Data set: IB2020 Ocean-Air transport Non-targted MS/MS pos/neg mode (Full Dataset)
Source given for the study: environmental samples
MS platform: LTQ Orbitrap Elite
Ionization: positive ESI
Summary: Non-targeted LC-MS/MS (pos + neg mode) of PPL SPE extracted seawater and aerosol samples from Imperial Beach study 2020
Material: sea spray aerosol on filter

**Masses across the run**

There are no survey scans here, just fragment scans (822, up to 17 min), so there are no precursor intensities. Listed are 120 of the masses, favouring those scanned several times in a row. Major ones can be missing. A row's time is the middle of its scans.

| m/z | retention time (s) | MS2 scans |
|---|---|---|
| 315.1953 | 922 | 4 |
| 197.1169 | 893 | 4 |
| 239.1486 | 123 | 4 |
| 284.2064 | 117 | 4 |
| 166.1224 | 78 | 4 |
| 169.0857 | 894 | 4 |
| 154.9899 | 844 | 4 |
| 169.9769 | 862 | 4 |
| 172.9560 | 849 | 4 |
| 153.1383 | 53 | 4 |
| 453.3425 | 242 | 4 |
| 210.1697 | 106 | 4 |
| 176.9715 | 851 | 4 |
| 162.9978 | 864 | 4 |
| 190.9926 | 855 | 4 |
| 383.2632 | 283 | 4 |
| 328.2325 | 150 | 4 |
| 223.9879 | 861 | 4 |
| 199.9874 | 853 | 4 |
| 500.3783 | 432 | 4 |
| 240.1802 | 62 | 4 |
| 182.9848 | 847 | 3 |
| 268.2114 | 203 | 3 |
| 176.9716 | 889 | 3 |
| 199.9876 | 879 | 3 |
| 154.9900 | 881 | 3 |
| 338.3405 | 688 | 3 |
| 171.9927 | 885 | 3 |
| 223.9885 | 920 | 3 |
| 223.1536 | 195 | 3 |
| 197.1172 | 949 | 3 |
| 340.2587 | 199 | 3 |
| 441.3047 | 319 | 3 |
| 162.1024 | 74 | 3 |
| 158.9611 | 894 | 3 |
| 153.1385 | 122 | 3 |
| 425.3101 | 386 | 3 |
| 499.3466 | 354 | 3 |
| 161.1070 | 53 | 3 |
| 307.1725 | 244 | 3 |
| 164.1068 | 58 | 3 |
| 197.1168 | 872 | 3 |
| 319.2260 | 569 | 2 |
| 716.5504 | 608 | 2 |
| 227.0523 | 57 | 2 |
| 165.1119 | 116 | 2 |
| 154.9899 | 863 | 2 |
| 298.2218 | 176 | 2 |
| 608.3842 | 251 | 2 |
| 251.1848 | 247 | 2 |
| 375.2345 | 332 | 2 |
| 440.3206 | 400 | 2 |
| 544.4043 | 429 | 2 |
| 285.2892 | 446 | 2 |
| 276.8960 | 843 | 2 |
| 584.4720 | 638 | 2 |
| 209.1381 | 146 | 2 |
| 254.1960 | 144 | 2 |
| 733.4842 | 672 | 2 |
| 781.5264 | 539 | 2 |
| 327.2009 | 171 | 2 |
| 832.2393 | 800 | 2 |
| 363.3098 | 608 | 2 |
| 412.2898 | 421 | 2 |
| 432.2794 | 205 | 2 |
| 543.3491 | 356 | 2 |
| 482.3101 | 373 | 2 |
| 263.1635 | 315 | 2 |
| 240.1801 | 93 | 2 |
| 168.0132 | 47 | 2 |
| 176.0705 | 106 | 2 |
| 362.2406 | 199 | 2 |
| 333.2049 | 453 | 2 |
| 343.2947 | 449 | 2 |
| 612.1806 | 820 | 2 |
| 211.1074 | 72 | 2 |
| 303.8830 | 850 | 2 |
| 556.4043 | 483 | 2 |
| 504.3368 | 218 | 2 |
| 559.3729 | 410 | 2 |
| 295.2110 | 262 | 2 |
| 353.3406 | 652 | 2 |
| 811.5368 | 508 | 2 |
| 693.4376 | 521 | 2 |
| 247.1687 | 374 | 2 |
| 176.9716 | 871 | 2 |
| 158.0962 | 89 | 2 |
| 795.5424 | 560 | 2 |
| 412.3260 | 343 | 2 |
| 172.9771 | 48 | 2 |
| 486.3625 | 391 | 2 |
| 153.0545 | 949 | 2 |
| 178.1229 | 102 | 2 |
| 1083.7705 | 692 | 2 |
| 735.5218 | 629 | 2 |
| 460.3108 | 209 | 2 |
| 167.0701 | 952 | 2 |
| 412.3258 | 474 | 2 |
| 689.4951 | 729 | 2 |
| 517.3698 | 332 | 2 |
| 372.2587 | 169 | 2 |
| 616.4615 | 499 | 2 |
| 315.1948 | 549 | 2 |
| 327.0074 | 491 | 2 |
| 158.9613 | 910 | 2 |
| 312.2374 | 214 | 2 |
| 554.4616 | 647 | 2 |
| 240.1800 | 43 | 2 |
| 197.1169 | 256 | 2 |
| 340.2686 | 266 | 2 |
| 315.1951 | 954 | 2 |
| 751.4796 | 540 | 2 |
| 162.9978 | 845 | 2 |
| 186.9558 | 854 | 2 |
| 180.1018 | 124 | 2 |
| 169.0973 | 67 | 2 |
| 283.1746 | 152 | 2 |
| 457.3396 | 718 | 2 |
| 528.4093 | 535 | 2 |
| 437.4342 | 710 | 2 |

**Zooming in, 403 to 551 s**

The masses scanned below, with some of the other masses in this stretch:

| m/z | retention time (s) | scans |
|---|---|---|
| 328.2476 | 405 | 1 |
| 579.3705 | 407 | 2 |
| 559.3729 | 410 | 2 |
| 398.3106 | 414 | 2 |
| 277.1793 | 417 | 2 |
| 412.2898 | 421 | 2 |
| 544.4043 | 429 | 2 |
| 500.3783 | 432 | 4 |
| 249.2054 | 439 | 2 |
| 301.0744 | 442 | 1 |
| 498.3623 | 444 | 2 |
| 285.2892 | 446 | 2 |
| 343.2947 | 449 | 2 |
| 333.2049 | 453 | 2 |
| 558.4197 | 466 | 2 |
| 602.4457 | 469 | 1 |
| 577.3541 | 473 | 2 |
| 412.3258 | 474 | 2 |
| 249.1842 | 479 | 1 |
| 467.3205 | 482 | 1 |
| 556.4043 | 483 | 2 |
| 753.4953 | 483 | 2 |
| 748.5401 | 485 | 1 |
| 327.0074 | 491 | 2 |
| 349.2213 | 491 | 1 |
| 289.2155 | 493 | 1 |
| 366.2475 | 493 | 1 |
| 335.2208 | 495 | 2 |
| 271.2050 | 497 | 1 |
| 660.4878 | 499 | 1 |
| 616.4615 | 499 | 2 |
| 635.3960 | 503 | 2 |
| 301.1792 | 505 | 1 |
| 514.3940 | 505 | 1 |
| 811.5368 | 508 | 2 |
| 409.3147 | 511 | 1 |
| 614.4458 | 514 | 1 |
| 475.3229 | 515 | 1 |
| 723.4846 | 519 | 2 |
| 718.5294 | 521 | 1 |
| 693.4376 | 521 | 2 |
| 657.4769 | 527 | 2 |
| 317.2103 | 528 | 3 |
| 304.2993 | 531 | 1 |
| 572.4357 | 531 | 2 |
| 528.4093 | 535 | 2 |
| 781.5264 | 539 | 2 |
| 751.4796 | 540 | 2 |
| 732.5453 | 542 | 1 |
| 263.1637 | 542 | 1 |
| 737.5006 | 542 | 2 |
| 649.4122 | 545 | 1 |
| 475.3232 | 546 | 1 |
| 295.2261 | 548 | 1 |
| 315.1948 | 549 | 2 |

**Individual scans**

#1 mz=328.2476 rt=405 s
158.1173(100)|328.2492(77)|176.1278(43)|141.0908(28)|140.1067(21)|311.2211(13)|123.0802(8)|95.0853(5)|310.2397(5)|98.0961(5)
[M+H]+ of C18H33NO4; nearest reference C1CCCC(=O)NC(CC(C)C)C(O)CC(=O)OC(C)CCC1, or a close isomer.
Assigned peaks:
  m/z 328.2492 precursor
  m/z 176.1278 C8H18NO3+
  m/z 158.1173 C8H16NO2+
  m/z 140.1067 C8H14NO+
  m/z 123.0802 C8H11O+

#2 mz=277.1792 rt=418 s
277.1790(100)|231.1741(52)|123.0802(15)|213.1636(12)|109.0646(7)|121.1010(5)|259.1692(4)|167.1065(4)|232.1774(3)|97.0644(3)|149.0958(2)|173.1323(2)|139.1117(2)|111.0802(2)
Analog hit: Steviol | C=C1CC23CCC4C(C)(C(=O)O)CCCC4(C)C2CCC1(O)C3 | [M+H]+ | delta -42.0470 | -C3H6. Ion C17H25O3+, neutral C17H24O3. The link is tentative.
Assigned peaks:
  m/z 277.1790 precursor
  m/z 259.1692 C17H23O2+ (H2O lost)
  m/z 231.1741 C16H23O+ (CH2O2 lost)
  m/z 213.1636 C16H21+ (CH2O2 + H2O lost)
  m/z 173.1323 C13H17+
  m/z 149.0958 C10H13O+
  m/z 139.1117 C9H15O+
  m/z 123.0802 C8H11O+
  m/z 121.1010 C9H13+
  m/z 111.0802 C7H11O+
  m/z 97.0644 C6H9O+

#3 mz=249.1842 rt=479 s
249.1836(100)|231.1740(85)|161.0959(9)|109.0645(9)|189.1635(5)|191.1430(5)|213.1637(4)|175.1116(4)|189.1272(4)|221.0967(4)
C16H25O2+; most likely C16H24O2 as [M+H]+. No structure assigned. Estimated probability 0.84.
Assigned peaks:
  m/z 249.1836 precursor
  m/z 231.1740 C16H23O+ (H2O lost)
  m/z 213.1637 C16H21+ (2 H2O lost)
  m/z 191.1430 C13H19O+ (C3H6O lost)
  m/z 189.1635 C14H21+ (C2H4O2 lost)
  m/z 189.1272 C13H17O+ (C3H8O lost)
  m/z 175.1116 C12H15O+ (C4H10O lost)
  m/z 161.0959 C11H13O+ (C5H12O lost)
  m/z 109.0645 C7H9O+
Candidates for C16H24O2 [M+H]+, with the chance of each:
  CC1=C2CC3CC(CO)C(C)C2(CC1=O)C3(C)C: 8%
  CCC12CCC3=C(C)C(=O)CCC3C1CCC2O: 3%
  C=C1CC2(C)CC3C(C(C)(C)O)CC(C)(C2=O)C13: 3%
  other: 86%

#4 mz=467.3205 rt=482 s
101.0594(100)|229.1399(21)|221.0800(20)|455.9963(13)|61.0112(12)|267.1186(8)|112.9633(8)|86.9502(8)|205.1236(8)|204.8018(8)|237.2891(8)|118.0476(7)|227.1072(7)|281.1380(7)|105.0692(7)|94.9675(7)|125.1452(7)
C23H47O9+; most likely C23H46O9 as [M+H]+. No structure assigned. A better scan would help confirm this. Estimated probability 0.90.
Assigned peaks:
  m/z 221.0800 C12H13O4+
  m/z 105.0692 C8H9+
  m/z 101.0594 C5H9O2+
Candidates for C23H46O9 [M+H]+, with the chance of each:
  CC(=O)OC(C)COC(C)COC(C)COC(C)COC(C)COC(C)COC(C)CO (in silico): 9%
  CC(=O)OCC(C)OCC(C)OCC(C)OCC(C)OCC(C)OCC(C)OCC(C)O (in silico): 3%
  other: 88%

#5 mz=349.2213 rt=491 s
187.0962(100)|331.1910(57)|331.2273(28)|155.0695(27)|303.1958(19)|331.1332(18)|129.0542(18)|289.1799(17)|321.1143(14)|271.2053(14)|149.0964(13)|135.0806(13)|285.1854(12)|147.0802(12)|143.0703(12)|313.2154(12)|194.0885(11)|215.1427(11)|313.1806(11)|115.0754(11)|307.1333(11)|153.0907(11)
Tentative composition C17H33O7+. Another ion of the same compound would help confirm this.

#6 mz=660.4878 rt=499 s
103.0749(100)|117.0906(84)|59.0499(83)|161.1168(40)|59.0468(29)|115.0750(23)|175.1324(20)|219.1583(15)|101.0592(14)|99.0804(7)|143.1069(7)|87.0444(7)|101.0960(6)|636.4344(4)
C32H70NO12+; most likely C32H66O12 as [M+NH4]+. No structure assigned. Estimated probability 0.96.
Assigned peaks:
  m/z 219.1583 C11H23O4+
  m/z 175.1324 C9H19O3+
  m/z 161.1168 C8H17O3+
  m/z 143.1069 C8H15O2+
  m/z 117.0906 C6H13O2+
  m/z 115.0750 C6H11O2+
  m/z 103.0749 C5H11O2+
  m/z 101.0960 C6H13O+
  m/z 101.0592 C5H9O2+
  m/z 99.0804 C6H11O+
  m/z 87.0444 C4H7O2+
  m/z 59.0499 C3H7O+
Candidates for C32H66O12 [M+NH4]+, with the chance of each:
  CCOCC(O)COC(C)COC(C)COC(C)COC(C)COC(C)COC(C)COC(C)COC(C)COC(C)CO: 7%
  CC(CO)OCC(C)OCC(C)OCC(C)OCC(C)OCC(C)OCC(C)OCC(C)OCC(C)OCC(C)OCCO (in silico): 6%
  other: 87%

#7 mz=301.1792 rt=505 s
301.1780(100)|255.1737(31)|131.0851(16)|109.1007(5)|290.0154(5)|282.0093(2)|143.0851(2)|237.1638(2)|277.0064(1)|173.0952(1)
Ion formula C19H25O3+; adduct and structure open. Estimated probability 1.00.
Assigned peaks:
  m/z 301.1780 precursor
  m/z 255.1737 C18H23O+ (CH2O2 lost)
  m/z 237.1638 C18H21+ (CH2O2 + H2O lost)
  m/z 173.0952 C12H13O+
  m/z 143.0851 C11H11+
  m/z 131.0851 C10H11+
  m/z 109.1007 C8H13+

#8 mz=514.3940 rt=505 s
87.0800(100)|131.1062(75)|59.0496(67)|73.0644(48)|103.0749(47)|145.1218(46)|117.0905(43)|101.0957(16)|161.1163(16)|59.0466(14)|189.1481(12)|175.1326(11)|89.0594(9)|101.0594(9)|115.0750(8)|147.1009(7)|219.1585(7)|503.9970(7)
C25H56NO9+; most likely C25H52O9 as [M+NH4]+. No structure assigned. Estimated probability 0.94. Likely class: Organooxygen compounds.
Assigned peaks:
  m/z 219.1585 C11H23O4+
  m/z 189.1481 C10H21O3+
  m/z 175.1326 C9H19O3+
  m/z 161.1163 C8H17O3+
  m/z 147.1009 C7H15O3+
  m/z 145.1218 C8H17O2+
  m/z 131.1062 C7H15O2+
  m/z 117.0905 C6H13O2+
  m/z 115.0750 C6H11O2+
  m/z 103.0749 C5H11O2+
  m/z 101.0957 C6H13O+
  m/z 101.0594 C5H9O2+
  m/z 89.0594 C4H9O2+
  m/z 87.0800 C5H11O+
  m/z 73.0644 C4H9O+
  m/z 59.0496 C3H7O+

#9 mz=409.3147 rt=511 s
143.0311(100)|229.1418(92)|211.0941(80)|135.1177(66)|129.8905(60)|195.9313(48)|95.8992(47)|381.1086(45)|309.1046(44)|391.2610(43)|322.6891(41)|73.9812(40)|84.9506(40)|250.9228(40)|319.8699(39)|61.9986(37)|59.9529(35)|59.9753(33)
Tentative composition C21H45O7+. A better scan would help confirm this.

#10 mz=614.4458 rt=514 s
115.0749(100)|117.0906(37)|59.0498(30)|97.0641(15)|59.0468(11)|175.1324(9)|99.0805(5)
C30H64NO11+; most likely C30H60O11 as [M+NH4]+. No structure assigned. Estimated probability 0.93. Likely class: Organooxygen compounds.
Assigned peaks:
  m/z 175.1324 C9H19O3+
  m/z 117.0906 C6H13O2+
  m/z 115.0749 C6H11O2+
  m/z 99.0805 C6H11O+
  m/z 97.0641 C6H9O+
  m/z 59.0498 C3H7O+
Candidates for C30H60O11 [M+NH4]+, with the chance of each:
  CC(O)COC(C)COC(C)COC(C)COC(C)COC(C)COC(C)COC(C)COC(C)COCC1CO1 (in silico): 13%
  other: 87%

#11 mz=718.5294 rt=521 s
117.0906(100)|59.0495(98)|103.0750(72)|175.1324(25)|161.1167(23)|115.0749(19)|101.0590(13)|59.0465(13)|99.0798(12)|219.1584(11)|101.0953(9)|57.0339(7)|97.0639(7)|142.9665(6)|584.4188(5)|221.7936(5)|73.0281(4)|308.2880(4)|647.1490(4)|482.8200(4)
C35H76NO13+; most likely C35H72O13 as [M+NH4]+. No structure assigned. Estimated probability 0.73.
Assigned peaks:
  m/z 219.1584 C11H23O4+
  m/z 175.1324 C9H19O3+
  m/z 161.1167 C8H17O3+
  m/z 117.0906 C6H13O2+
  m/z 115.0749 C6H11O2+
  m/z 103.0750 C5H11O2+
  m/z 101.0953 C6H13O+
  m/z 101.0590 C5H9O2+
  m/z 99.0798 C6H11O+
  m/z 97.0639 C6H9O+
  m/z 73.0281 C3H5O2+
  m/z 59.0495 C3H7O+
  m/z 57.0339 C3H5O+

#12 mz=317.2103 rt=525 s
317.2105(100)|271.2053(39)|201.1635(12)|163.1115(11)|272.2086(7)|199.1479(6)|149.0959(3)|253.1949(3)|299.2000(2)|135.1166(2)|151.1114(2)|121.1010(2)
Ion formula C20H29O3+; adduct and structure open. Estimated probability 1.00. Likely class: Prenol lipids.
Assigned peaks:
  m/z 317.2105 precursor
  m/z 299.2000 C20H27O2+ (H2O lost)
  m/z 271.2053 C19H27O+ (CH2O2 lost)
  m/z 253.1949 C19H25+ (CH2O2 + H2O lost)
  m/z 201.1635 C15H21+
  m/z 199.1479 C15H19+
  m/z 163.1115 C11H15O+
  m/z 151.1114 C10H15O+
  m/z 149.0959 C10H13O+
  m/z 135.1166 C10H15+
  m/z 121.1010 C9H13+

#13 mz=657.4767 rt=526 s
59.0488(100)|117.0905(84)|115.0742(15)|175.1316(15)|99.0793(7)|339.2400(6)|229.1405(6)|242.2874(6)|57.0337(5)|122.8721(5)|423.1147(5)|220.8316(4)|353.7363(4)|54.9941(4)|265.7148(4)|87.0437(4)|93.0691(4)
Best structure, with high confidence: PPG (11), CC(O)COC(C)COC(C)COC(C)COC(C)COC(C)COC(C)COC(C)COC(C)COC(C)COC(C)CO (C33H68O12, [M+H]+). Estimated probability 0.90.
Assigned peaks:
  m/z 175.1316 C9H19O3+
  m/z 117.0905 C6H13O2+
  m/z 115.0742 C6H11O2+
  m/z 99.0793 C6H11O+
  m/z 93.0691 C7H9+
  m/z 87.0437 C4H7O2+
  m/z 59.0488 C3H7O+
  m/z 57.0337 C3H5O+
Candidates for C33H68O12 [M+H]+, with the chance of each:
  PPG (11), CC(O)COC(C)COC(C)COC(C)COC(C)COC(C)COC(C)COC(C)COC(C)COC(C)COC(C)CO: 90%
  other: 10%

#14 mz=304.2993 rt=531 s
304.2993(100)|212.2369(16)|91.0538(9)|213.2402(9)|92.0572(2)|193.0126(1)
Benzododecinium, CCCCCCCCCCCC[N+](C)(C)Cc1ccccc1 or a close isomer (C21H38N, [M]+). Estimated probability 0.96. Likely class: Benzene and substituted derivatives.
Assigned peaks:
  m/z 304.2993 precursor
  m/z 212.2369 C14H30N+ (C7H8 lost)
  m/z 91.0538 C7H7+

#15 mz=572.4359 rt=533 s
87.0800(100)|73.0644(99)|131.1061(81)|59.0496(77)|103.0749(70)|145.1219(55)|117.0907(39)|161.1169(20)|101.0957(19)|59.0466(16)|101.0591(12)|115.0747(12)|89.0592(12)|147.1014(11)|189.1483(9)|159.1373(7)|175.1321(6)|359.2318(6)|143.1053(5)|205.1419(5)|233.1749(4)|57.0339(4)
C28H62NO10+; most likely C28H58O10 as [M+NH4]+. No structure assigned. Estimated probability 0.79. Likely class: Organooxygen compounds.
Assigned peaks:
  m/z 233.1749 C12H25O4+
  m/z 205.1419 C10H21O4+
  m/z 189.1483 C10H21O3+
  m/z 175.1321 C9H19O3+
  m/z 161.1169 C8H17O3+
  m/z 159.1373 C9H19O2+
  m/z 147.1014 C7H15O3+
  m/z 145.1219 C8H17O2+
  m/z 143.1053 C8H15O2+
  m/z 131.1061 C7H15O2+
  m/z 117.0907 C6H13O2+
  m/z 115.0747 C6H11O2+
  m/z 103.0749 C5H11O2+
  m/z 101.0957 C6H13O+
  m/z 101.0591 C5H9O2+
  m/z 89.0592 C4H9O2+
  m/z 87.0800 C5H11O+
  m/z 73.0644 C4H9O+
  m/z 59.0496 C3H7O+
  m/z 57.0339 C3H5O+

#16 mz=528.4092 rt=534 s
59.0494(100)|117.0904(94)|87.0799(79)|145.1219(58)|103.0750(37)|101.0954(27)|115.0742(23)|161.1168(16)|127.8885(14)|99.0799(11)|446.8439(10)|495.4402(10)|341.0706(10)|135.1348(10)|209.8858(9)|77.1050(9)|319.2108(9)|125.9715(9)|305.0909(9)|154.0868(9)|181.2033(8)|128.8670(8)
Tentative composition C26H58NO9+. Estimated probability 0.59.
Assigned peaks:
  m/z 161.1168 C8H17O3+
  m/z 145.1219 C8H17O2+
  m/z 117.0904 C6H13O2+
  m/z 115.0742 C6H11O2+
  m/z 103.0750 C5H11O2+
  m/z 101.0954 C6H13O+
  m/z 99.0799 C6H11O+
  m/z 87.0799 C5H11O+
  m/z 59.0494 C3H7O+

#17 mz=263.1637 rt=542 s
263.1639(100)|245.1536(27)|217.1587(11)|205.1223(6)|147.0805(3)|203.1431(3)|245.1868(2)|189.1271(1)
C16H23O3+; most likely C16H22O3 as [M+H]+. No structure assigned. Estimated probability 0.96.
Assigned peaks:
  m/z 263.1639 precursor
  m/z 245.1536 C16H21O2+ (H2O lost)
  m/z 217.1587 C15H21O+ (CH2O2 lost)
  m/z 205.1223 C13H17O2+ (C3H6O lost)
  m/z 203.1431 C14H19O+ (C2H4O2 lost)
  m/z 189.1271 C13H17O+ (C3H6O2 lost)
  m/z 147.0805 C10H11O+

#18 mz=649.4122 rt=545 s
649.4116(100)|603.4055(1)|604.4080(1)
C31H62NaO12+; most likely C31H62O12 as [M+Na]+. No structure assigned. Another ion of the same compound would help confirm this. Estimated probability 0.81.
Assigned peaks:
  m/z 649.4116 precursor
  m/z 603.4055 C30H60NaO10+ (CH2O2 lost)

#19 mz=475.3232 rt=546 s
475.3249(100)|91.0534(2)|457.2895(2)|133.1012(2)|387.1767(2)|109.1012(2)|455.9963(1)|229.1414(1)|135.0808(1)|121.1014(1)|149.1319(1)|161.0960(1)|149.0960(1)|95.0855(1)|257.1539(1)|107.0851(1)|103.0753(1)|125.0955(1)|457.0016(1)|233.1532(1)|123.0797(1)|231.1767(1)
[M+Na]+ of C23H48O8; best candidate, uncertain: CCCCCCCCCOCCOCCOCCOCCOCCOCCOCCO. Estimated probability 0.57. Likely class: Organooxygen compounds. Another ion of the same compound would help confirm this.
Assigned peaks:
  m/z 475.3249 precursor
  m/z 233.1532 C15H21O2+
  m/z 161.0960 C11H13O+
  m/z 149.1319 C11H17+
  m/z 149.0960 C10H13O+
  m/z 135.0808 C9H11O+
  m/z 133.1012 C10H13+
  m/z 125.0955 C8H13O+
  m/z 123.0797 C8H11O+
  m/z 121.1014 C9H13+
  m/z 109.1012 C8H13+
  m/z 107.0851 C8H11+
  m/z 103.0753 C5H11O2+
  m/z 95.0855 C7H11+
  m/z 91.0534 C7H7+

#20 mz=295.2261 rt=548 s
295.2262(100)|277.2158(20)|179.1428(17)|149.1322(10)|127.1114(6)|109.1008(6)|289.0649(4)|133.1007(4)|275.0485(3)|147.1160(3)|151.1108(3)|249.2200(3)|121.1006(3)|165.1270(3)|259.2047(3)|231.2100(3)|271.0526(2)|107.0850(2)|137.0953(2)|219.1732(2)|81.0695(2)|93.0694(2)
C18H31O3+; most likely C18H30O3 as [M+H]+. No structure assigned. Estimated probability 0.99.
Assigned peaks:
  m/z 295.2262 precursor
  m/z 277.2158 C18H29O2+ (H2O lost)
  m/z 259.2047 C18H27O+ (2 H2O lost)
  m/z 249.2200 C17H29O+ (CH2O2 lost)
  m/z 231.2100 C17H27+ (CH2O2 + H2O lost)
  m/z 219.1732 C15H23O+ (C3H8O2 lost)
  m/z 179.1428 C12H19O+
  m/z 165.1270 C11H17O+
  m/z 151.1108 C10H15O+
  m/z 149.1322 C11H17+
  m/z 147.1160 C11H15+
  m/z 137.0953 C9H13O+
  m/z 133.1007 C10H13+
  m/z 127.1114 C8H15O+
  m/z 121.1006 C9H13+
  m/z 109.1008 C8H13+
  m/z 107.0850 C8H11+
  m/z 93.0694 C7H9+
  m/z 81.0695 C6H9+

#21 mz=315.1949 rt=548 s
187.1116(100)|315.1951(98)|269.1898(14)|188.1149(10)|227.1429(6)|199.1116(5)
[M+H]+, C20H26O3, C12(C)CCCC(C)(C(=O)O)C1CC(=O)c1cc(C(C)C)ccc12, 1,4a-dimethyl-9-oxo-7-propan-2-yl-3,4,10,10a-tetrahydro-2H-phenanthrene-1-carboxylic acid [level 2].
Assigned peaks:
  m/z 315.1951 precursor
  m/z 269.1898 C19H25O+ (CH2O2 lost)
  m/z 227.1429 C16H19O+ (C4H8O2 lost)
  m/z 199.1116 C14H15O+
  m/z 187.1116 C13H15O+

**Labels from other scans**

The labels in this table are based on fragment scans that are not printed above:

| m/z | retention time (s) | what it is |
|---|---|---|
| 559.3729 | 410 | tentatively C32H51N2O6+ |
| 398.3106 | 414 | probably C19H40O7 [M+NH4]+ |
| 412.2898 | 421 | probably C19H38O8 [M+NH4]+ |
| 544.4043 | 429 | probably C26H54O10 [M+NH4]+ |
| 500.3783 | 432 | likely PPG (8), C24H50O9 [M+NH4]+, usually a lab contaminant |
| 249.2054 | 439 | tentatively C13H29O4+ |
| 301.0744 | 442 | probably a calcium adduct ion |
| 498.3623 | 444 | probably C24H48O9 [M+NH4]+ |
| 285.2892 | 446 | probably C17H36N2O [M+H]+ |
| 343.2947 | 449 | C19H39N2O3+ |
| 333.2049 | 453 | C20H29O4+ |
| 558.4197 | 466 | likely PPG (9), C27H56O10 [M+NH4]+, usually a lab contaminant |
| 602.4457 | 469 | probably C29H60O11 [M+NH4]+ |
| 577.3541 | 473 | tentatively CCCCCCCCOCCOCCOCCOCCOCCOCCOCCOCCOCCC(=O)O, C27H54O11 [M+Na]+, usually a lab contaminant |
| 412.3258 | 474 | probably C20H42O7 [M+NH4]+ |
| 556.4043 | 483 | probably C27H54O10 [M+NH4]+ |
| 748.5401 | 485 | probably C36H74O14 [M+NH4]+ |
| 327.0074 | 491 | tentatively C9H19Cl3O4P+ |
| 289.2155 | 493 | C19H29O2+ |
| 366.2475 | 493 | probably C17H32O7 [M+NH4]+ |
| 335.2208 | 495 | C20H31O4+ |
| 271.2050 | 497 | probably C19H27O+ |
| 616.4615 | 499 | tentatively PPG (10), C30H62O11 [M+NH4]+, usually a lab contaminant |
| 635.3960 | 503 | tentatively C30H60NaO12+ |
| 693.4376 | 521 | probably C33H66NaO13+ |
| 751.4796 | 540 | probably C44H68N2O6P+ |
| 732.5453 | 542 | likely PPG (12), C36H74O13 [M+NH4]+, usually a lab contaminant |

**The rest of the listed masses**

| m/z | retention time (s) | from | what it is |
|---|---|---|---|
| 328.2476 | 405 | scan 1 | tentatively CC(C)CC1NC(=O)CCCCCCCC(C)OC(=O)CC1O or an isomer, C18H33NO4 [M+H]+ |
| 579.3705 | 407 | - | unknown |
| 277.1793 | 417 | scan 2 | probably C17H24O3 [M+H]+ |
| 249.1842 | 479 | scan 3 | probably C16H24O2 [M+H]+ |
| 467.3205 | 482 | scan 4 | probably C23H46O9 [M+H]+ |
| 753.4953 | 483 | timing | probably [M+Na]+ of the molecule that gives 748.5401 (C36H74O14) |
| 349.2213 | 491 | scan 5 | tentatively C17H33O7+ |
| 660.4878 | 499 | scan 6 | probably C32H66O12 [M+NH4]+ |
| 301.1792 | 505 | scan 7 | C19H25O3+ |
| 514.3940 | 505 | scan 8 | probably C25H52O9 [M+NH4]+ |
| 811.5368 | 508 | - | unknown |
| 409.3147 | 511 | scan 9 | tentatively C21H45O7+ |
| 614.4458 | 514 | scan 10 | probably C30H60O11 [M+NH4]+ |
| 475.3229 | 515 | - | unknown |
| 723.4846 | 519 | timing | probably [M+Na]+ of the molecule that gives 718.5294 (C35H72O13) |
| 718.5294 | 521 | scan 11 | probably C35H72O13 [M+NH4]+ |
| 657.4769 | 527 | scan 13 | PPG (11), C33H68O12 [M+H]+, usually a lab contaminant |
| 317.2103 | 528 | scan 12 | C20H29O3+ |
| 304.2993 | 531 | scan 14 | Benzododecinium or an isomer, C21H38N [M]+, usually a lab contaminant |
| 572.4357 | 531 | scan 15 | probably C28H58O10 [M+NH4]+ |
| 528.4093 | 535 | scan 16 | tentatively C26H58NO9+ |
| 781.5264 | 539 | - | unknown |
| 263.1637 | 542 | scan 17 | probably C16H22O3 [M+H]+ |
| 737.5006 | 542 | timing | probably [M+Na]+ of the molecule that gives 732.5453 (likely PPG (12)), usually a lab contaminant |
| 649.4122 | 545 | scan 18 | probably C31H62O12 [M+Na]+ |
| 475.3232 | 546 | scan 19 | tentatively CCCCCCCCCOCCOCCOCCOCCOCCOCCOCCO, C23H48O8 [M+Na]+, usually a lab contaminant |
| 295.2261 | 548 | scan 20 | probably C18H30O3 [M+H]+ |
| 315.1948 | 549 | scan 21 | putatively 1,4a-dimethyl-9-oxo-7-propan-2-yl-3,4,10,10a-tetrahydro-2H-phenanthrene-1-carboxylic acid, C20H26O3 [M+H]+ |

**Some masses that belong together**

- At 485 s, 2 masses probably come from one molecule, C36H74O14: 748.5401 [M+NH4]+ and 753.4953 [M+Na]+.
- At 521 s, 2 masses probably come from one molecule, C35H72O13: 718.5294 [M+NH4]+ and 723.4846 [M+Na]+.
- At 542 s, 2 masses probably come from one molecule, likely PPG (12) (C36H74O13), usually a lab contaminant: 732.5453 [M+NH4]+ and 737.5006 [M+Na]+.